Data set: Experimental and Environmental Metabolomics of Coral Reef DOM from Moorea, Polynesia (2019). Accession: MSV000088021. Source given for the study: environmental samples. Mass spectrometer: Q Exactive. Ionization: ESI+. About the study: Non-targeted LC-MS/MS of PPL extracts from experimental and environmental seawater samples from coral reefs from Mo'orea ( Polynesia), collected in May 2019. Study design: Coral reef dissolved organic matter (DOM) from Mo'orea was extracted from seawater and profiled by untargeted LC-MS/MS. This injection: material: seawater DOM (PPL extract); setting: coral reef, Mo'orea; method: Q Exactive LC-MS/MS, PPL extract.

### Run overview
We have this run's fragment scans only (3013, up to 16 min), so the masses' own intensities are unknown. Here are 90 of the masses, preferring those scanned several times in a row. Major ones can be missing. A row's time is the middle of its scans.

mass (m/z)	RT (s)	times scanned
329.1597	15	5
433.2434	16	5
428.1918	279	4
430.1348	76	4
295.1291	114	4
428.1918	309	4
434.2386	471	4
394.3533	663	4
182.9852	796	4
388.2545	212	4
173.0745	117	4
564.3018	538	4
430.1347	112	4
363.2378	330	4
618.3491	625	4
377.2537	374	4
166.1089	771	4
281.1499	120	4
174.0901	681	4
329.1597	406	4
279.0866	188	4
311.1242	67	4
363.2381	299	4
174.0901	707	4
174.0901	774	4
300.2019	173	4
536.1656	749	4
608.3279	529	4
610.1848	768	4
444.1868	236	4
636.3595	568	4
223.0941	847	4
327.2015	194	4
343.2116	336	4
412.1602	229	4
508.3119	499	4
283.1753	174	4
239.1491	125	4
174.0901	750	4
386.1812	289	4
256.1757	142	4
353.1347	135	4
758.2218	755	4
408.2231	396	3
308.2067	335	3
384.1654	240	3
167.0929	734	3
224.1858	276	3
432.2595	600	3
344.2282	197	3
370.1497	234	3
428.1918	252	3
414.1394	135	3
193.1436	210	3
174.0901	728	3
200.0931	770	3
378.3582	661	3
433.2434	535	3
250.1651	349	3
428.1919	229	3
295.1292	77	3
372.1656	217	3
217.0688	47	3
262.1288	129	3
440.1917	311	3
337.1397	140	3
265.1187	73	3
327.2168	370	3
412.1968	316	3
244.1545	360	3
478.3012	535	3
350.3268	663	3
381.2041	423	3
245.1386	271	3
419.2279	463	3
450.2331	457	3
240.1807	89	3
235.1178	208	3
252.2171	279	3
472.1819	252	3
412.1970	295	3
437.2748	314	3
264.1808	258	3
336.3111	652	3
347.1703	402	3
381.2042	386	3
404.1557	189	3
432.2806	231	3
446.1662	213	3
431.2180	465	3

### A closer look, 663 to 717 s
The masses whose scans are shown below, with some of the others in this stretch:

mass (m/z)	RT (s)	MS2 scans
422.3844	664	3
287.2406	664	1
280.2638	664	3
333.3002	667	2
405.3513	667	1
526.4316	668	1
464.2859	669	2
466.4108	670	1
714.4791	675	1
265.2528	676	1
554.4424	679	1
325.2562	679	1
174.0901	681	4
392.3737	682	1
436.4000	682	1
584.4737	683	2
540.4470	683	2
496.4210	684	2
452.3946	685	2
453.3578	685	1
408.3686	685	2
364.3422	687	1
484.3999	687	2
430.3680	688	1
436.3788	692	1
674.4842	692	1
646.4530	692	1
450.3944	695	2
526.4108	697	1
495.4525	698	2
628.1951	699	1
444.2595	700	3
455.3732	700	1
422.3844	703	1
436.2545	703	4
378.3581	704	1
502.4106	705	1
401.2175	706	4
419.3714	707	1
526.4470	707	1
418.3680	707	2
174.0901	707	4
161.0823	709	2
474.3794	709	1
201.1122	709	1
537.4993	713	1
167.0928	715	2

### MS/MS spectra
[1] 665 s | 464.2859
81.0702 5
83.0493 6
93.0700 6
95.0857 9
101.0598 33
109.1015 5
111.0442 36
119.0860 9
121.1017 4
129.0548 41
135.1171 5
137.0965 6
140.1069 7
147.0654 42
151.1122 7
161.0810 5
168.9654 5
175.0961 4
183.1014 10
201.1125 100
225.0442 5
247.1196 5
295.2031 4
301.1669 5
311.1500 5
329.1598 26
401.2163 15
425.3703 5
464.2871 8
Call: Ion C22H42NO9+, likely [M+NH4]+ of C22H38O9; structure open.
Peak formulas, by exact mass: 81.0702: C6H9+; 83.0493: C5H7O+; 93.0700: C7H9+; 95.0857: C7H11+; 101.0598: C5H9O2+; 109.1015: C8H13+; 111.0442: C6H7O2+; 119.0860: C9H11+; 121.1017: C9H13+; 135.1171: C10H15+; 137.0965: C9H13O+; 151.1122: C10H15O+; 161.0810: C7H13O4+; 175.0961: C8H15O4+; 183.1014: C10H15O3+; 201.1125: C10H17O4+; 401.2163: C20H33O8+; 464.2871: C22H42NO9+ (precursor)

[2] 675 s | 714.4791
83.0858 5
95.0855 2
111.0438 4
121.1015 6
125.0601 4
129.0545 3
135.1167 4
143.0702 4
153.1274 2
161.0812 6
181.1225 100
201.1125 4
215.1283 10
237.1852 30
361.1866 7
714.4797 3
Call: Tentative formulas, best first: C38H68NO11+ 0.76. Under C38H68NO11+: assigned product ions: 361.1866 C17H29O8+, 237.1852 C15H25O2+, 215.1283 C11H19O4+, 201.1125 C10H17O4+, 181.1225 C11H17O2+, 161.0812 C7H13O4+, 143.0702 C7H11O3+, 135.1167 C10H15+, 125.0601 C7H9O2+, 121.1015 C9H13+, 111.0438 C6H7O2+, 83.0858 C6H11+.

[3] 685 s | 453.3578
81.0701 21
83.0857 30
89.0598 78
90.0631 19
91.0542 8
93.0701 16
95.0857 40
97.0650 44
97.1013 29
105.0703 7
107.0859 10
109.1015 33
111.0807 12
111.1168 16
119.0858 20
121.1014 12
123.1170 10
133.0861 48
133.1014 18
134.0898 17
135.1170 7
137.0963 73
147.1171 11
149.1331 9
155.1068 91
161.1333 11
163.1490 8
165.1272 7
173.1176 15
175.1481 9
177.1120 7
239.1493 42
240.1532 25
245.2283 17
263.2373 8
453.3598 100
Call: Ion formula probably C27H49O5+.
Peak formulas, by exact mass: 81.0701: C6H9+; 83.0857: C6H11+; 91.0542: C7H7+; 93.0701: C7H9+; 95.0857: C7H11+; 97.0650: C6H9O+; 97.1013: C7H13+; 105.0703: C8H9+; 107.0859: C8H11+; 109.1015: C8H13+; 111.0807: C7H11O+; 111.1168: C8H15+; 119.0858: C9H11+; 121.1014: C9H13+; 123.1170: C9H15+; 133.1014: C10H13+; 135.1170: C10H15+; 137.0963: C9H13O+; 147.1171: C11H15+; 149.1331: C11H17+; 155.1068: C9H15O2+; 161.1333: C12H17+; 163.1490: C12H19+; 165.1272: C11H17O+; 173.1176: C9H17O3+; 175.1481: C13H19+; 263.2373: C18H31O+; 453.3598: C27H49O5+ (precursor)

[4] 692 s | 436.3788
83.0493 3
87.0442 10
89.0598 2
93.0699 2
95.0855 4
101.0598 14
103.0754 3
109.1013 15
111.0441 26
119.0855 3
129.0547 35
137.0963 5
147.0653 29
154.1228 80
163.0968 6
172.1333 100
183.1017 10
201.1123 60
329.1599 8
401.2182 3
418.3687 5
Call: Ion C27H50NO3+, likely [M+H]+ of C27H49NO3; structure open.
Peak formulas, by exact mass: 87.0442: C4H7O2+; 101.0598: C5H9O2+; 109.1013: C8H13+; 111.0441: C6H7O2+; 137.0963: C9H13O+; 154.1228: C9H16NO+; 172.1333: C9H18NO2+; 183.1017: C10H15O3+; 418.3687: C27H48NO2+ loss of H2O

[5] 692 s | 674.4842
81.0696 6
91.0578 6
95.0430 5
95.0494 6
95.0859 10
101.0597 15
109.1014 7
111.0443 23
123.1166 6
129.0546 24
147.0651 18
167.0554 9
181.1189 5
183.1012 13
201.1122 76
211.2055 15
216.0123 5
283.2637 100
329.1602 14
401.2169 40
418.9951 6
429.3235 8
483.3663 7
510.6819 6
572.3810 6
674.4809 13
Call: Ion C36H68NO10+, likely [M+NH4]+ of C36H64O10; structure open.
Peak formulas, by exact mass: 81.0696: C6H9+; 95.0494: C6H7O+; 95.0859: C7H11+; 101.0597: C5H9O2+; 109.1014: C8H13+; 111.0443: C6H7O2+; 123.1166: C9H15+; 167.0554: C5H11O6+; 183.1012: C10H15O3+; 201.1122: C10H17O4+; 211.2055: C14H27O+; 283.2637: C18H35O2+; 329.1602: C16H25O7+; 401.2169: C20H33O8+; 572.3810: C30H54NO9+; 674.4809: C36H68NO10+ (precursor)

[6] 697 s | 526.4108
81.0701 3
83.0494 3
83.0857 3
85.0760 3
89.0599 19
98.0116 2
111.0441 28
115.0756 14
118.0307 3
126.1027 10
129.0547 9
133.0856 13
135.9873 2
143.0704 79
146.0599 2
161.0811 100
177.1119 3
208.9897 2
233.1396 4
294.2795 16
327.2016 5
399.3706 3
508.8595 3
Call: Ion formula probably C30H56NO6+. Another ion of the same compound would help confirm this.
Peak formulas, by exact mass: 111.0441: C6H7O2+; 115.0756: C6H11O2+; 143.0704: C7H11O3+; 161.0811: C7H13O4+; 294.2795: C19H36NO+

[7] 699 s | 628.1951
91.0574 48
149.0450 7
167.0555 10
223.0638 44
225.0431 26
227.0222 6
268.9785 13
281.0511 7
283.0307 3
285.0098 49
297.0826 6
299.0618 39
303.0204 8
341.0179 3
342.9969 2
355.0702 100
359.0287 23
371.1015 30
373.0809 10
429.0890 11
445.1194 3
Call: Likely siloxane background ion.

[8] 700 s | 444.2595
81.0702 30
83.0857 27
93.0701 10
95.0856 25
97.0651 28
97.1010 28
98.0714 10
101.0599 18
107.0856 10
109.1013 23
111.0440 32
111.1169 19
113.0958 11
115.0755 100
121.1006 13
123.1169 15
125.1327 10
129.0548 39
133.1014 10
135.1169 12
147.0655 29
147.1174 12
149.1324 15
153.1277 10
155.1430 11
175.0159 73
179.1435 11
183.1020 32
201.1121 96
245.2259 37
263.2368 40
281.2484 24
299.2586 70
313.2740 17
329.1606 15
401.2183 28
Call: Ion formula probably C22H38NO8+. A better scan would help confirm this.
Peak formulas, by exact mass: 81.0702: C6H9+; 83.0857: C6H11+; 93.0701: C7H9+; 95.0856: C7H11+; 97.0651: C6H9O+; 97.1010: C7H13+; 101.0599: C5H9O2+; 107.0856: C8H11+; 109.1013: C8H13+; 111.0440: C6H7O2+; 111.1169: C8H15+; 113.0958: C7H13O+; 115.0755: C6H11O2+; 121.1006: C9H13+; 123.1169: C9H15+; 125.1327: C9H17+; 133.1014: C10H13+; 135.1169: C10H15+; 147.1174: C11H15+; 149.1324: C11H17+; 153.1277: C10H17O+; 155.1430: C10H19O+; 179.1435: C12H19O+; 183.1020: C10H15O3+; 201.1121: C10H17O4+; 245.2259: C18H29+; 263.2368: C18H31O+; 281.2484: C18H33O2+; 299.2586: C18H35O3+; 313.2740: C19H37O3+; 329.1606: C16H25O7+; 401.2183: C20H33O8+ loss of C2H5N

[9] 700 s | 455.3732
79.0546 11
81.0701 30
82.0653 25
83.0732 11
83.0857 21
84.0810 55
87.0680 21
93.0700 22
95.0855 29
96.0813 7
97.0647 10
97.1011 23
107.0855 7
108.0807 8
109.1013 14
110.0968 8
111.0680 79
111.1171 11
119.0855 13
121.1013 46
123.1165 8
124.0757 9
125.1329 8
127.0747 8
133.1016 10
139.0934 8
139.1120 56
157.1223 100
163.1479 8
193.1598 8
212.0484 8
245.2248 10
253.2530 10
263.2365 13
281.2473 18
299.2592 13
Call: Small ions: 163.1479 C12H19+, 157.1223 C9H17O2+, 139.1120 C9H15O+, 133.1016 C10H13+, 125.1329 C9H17+, 124.0757 C7H10NO+, 123.1165 C9H15+, 121.1013 C9H13+, 119.0855 C9H11+, 111.1171 C8H15+, 110.0968 C7H12N+, 109.1013 C8H13+, 108.0807 C7H10N+, 107.0855 C8H11+, 97.1011 C7H13+, 97.0647 C6H9O+, 96.0813 C6H10N+, 95.0855 C7H11+, 93.0700 C7H9+, 84.0810 C5H10N+, 83.0857 C6H11+, 82.0653 C5H8N+, 81.0701 C6H9+, 79.0546 C6H7+. Possible markers: 84.0810 (lysine or pipecolate immonium).

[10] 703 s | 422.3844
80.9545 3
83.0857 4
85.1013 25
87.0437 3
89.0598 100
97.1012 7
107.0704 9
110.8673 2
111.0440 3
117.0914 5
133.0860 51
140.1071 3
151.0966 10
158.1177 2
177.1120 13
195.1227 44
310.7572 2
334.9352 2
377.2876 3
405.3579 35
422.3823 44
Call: Tentatively 2-[2-[2-(2-pentadecoxyethoxy)ethoxy]ethoxy]ethanol, CCCCCCCCCCCCCCCOCCOCCOCCOCCO or a related isomer (C23H48O5, [M+NH4]+). Likely class: Organooxygen compounds.
Peak formulas, by exact mass: 85.1013: C6H13+; 97.1012: C7H13+; 107.0704: C4H11O3+; 117.0914: C6H13O2+; 151.0966: C6H15O4+; 195.1227: C8H19O5+; 405.3579: C23H49O5+ loss of NH3; 422.3823: C23H52NO5+ (precursor)

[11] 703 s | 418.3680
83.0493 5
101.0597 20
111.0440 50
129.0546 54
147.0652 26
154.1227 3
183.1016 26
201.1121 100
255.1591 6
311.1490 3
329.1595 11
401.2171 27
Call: Composition C27H48NO2+; not identified further. Another ion of the same compound would help confirm this. Much of the strong signal is not assigned to this ion.

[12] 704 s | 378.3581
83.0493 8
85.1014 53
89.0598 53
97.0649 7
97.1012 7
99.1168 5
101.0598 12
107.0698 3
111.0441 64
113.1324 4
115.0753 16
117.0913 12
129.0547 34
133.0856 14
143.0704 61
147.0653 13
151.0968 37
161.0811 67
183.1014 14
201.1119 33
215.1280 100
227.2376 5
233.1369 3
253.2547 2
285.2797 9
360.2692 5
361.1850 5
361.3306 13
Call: Composition C21H48NO4+; not identified further.

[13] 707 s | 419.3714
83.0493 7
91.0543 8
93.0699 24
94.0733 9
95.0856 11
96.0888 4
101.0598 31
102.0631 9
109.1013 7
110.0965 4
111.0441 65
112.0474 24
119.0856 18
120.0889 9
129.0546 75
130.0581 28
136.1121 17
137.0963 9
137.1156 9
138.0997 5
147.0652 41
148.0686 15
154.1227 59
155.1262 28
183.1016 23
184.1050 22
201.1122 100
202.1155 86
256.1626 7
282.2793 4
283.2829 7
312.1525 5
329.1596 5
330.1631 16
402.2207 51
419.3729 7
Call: Small ions: 154.1227 C9H16NO+, 137.0963 C9H13O+, 136.1121 C9H14N+, 119.0856 C9H11+, 111.0441 C6H7O2+, 109.1013 C8H13+, 101.0598 C5H9O2+, 95.0856 C7H11+, 93.0699 C7H9+, 91.0543 C7H7+, 83.0493 C5H7O+.

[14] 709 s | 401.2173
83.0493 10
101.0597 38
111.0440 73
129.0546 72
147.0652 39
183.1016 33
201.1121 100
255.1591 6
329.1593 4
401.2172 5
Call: Composition C20H33O8+; not identified further. Likely class: Carboxylic acids and derivatives.
Peak formulas, by exact mass: 83.0493: C5H7O+; 101.0597: C5H9O2+; 111.0440: C6H7O2+; 183.1016: C10H15O3+; 201.1121: C10H17O4+; 255.1591: C14H23O4+; 401.2172: C20H33O8+ (precursor)

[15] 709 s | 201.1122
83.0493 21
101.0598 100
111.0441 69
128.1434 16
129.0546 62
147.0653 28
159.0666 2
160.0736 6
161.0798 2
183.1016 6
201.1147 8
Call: Composition C10H17O4+; not identified further.
Peak formulas, by exact mass: 83.0493: C5H7O+; 101.0598: C5H9O2+; 111.0441: C6H7O2+ loss of C4H10O2; 183.1016: C10H15O3+ loss of H2O; 201.1147: C10H17O4+ (precursor)

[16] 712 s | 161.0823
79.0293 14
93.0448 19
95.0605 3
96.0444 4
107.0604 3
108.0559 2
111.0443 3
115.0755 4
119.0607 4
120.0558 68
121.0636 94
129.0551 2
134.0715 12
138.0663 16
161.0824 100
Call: Composition C8H9N4+; not identified further.
Peak formulas, by exact mass: 79.0293: C4H3N2+ loss of C4H6N2; 93.0448: C5H5N2+ loss of C3H4N2; 120.0558: C6H6N3+ loss of C2H3N; 121.0636: C6H7N3+•; 134.0715: C7H8N3+ loss of HCN; 161.0824: C8H9N4+ (precursor)

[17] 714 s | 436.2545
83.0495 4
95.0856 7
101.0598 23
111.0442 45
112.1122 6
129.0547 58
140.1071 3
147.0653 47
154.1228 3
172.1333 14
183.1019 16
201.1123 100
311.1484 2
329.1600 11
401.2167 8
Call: (AA-BD)2 linear, O=C(O)CCCCC(=O)OCCCCOC(=O)CCCCC(=O)OCCCCO or a close isomer (C20H34O9, [M+NH4]+). Likely class: Hydroxy acids and derivatives.
Peak formulas, by exact mass: 83.0495: C5H7O+; 95.0856: C7H11+; 101.0598: C5H9O2+; 111.0442: C6H7O2+; 172.1333: C9H18NO2+; 183.1019: C10H15O3+; 201.1123: C10H17O4+; 401.2167: C20H33O8+ loss of H2O + NH3
Ranked candidates for C20H34O9 [M+NH4]+: (AA-BD)2 linear, O=C(O)CCCCC(=O)OCCCCOC(=O)CCCCC(=O)OCCCCO, p=41%; something else, p=59%

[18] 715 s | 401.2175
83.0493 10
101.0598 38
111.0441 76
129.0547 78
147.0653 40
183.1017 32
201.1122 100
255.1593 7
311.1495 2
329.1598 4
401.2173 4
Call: Composition C20H33O8+; not identified further. Likely class: Carboxylic acids and derivatives.
Peak formulas, by exact mass: 83.0493: C5H7O+; 101.0598: C5H9O2+; 111.0441: C6H7O2+; 183.1017: C10H15O3+; 201.1122: C10H17O4+; 255.1593: C14H23O4+; 401.2173: C20H33O8+ (precursor)

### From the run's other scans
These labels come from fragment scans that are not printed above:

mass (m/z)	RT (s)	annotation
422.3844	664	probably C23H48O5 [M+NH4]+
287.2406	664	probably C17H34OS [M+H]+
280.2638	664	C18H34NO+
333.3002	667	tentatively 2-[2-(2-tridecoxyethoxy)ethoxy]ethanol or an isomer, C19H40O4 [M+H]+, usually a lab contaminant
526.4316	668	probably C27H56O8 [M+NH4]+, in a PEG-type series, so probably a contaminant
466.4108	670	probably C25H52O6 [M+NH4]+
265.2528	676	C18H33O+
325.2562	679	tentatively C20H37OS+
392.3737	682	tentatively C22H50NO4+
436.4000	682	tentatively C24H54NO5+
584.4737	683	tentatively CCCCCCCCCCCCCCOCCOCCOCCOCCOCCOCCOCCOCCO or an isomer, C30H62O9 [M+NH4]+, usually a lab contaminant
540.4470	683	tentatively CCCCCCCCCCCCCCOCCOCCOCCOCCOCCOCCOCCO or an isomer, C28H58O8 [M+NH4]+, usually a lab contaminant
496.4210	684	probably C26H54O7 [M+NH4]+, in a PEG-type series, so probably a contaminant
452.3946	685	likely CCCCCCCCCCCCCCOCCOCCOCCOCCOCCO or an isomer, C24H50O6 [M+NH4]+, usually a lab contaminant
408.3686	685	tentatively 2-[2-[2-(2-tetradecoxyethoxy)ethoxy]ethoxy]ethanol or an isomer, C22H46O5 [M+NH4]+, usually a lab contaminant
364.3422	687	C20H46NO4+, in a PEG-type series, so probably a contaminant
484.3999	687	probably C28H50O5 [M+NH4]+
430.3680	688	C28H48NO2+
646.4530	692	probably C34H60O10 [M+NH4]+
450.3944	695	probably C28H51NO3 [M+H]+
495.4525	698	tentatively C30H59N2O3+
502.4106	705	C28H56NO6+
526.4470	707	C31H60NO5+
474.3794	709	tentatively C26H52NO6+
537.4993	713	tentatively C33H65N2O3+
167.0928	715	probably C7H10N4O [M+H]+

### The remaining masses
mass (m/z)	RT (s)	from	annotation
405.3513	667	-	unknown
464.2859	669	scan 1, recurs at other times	probably C22H38O9 [M+NH4]+ (perhaps background, or a peak's tail)
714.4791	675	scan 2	unknown
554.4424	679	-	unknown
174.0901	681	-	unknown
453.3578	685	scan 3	tentatively C27H49O5+
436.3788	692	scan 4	probably C27H49NO3 [M+H]+
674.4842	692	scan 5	probably C36H64O10 [M+NH4]+
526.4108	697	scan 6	tentatively C30H56NO6+
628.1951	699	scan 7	probably a siloxane background ion
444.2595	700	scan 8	tentatively C22H38NO8+
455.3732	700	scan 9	unknown
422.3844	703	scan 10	tentatively 2-[2-[2-(2-pentadecoxyethoxy)ethoxy]ethoxy]ethanol or an isomer, C23H48O5 [M+NH4]+, usually a lab contaminant
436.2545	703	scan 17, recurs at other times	(AA-BD)2 linear or an isomer, C20H34O9 [M+NH4]+, usually a lab contaminant (perhaps background, or a peak's tail)
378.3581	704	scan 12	probably C21H48NO4+
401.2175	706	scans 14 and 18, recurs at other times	C20H33O8+ (perhaps background, or a peak's tail)
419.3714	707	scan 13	unknown
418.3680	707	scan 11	probably C27H48NO2+ (the spectrum may be mixed)
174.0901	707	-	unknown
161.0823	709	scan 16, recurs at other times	C8H9N4+ (perhaps background, or a peak's tail)
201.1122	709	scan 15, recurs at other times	C10H17O4+ (perhaps background, or a peak's tail)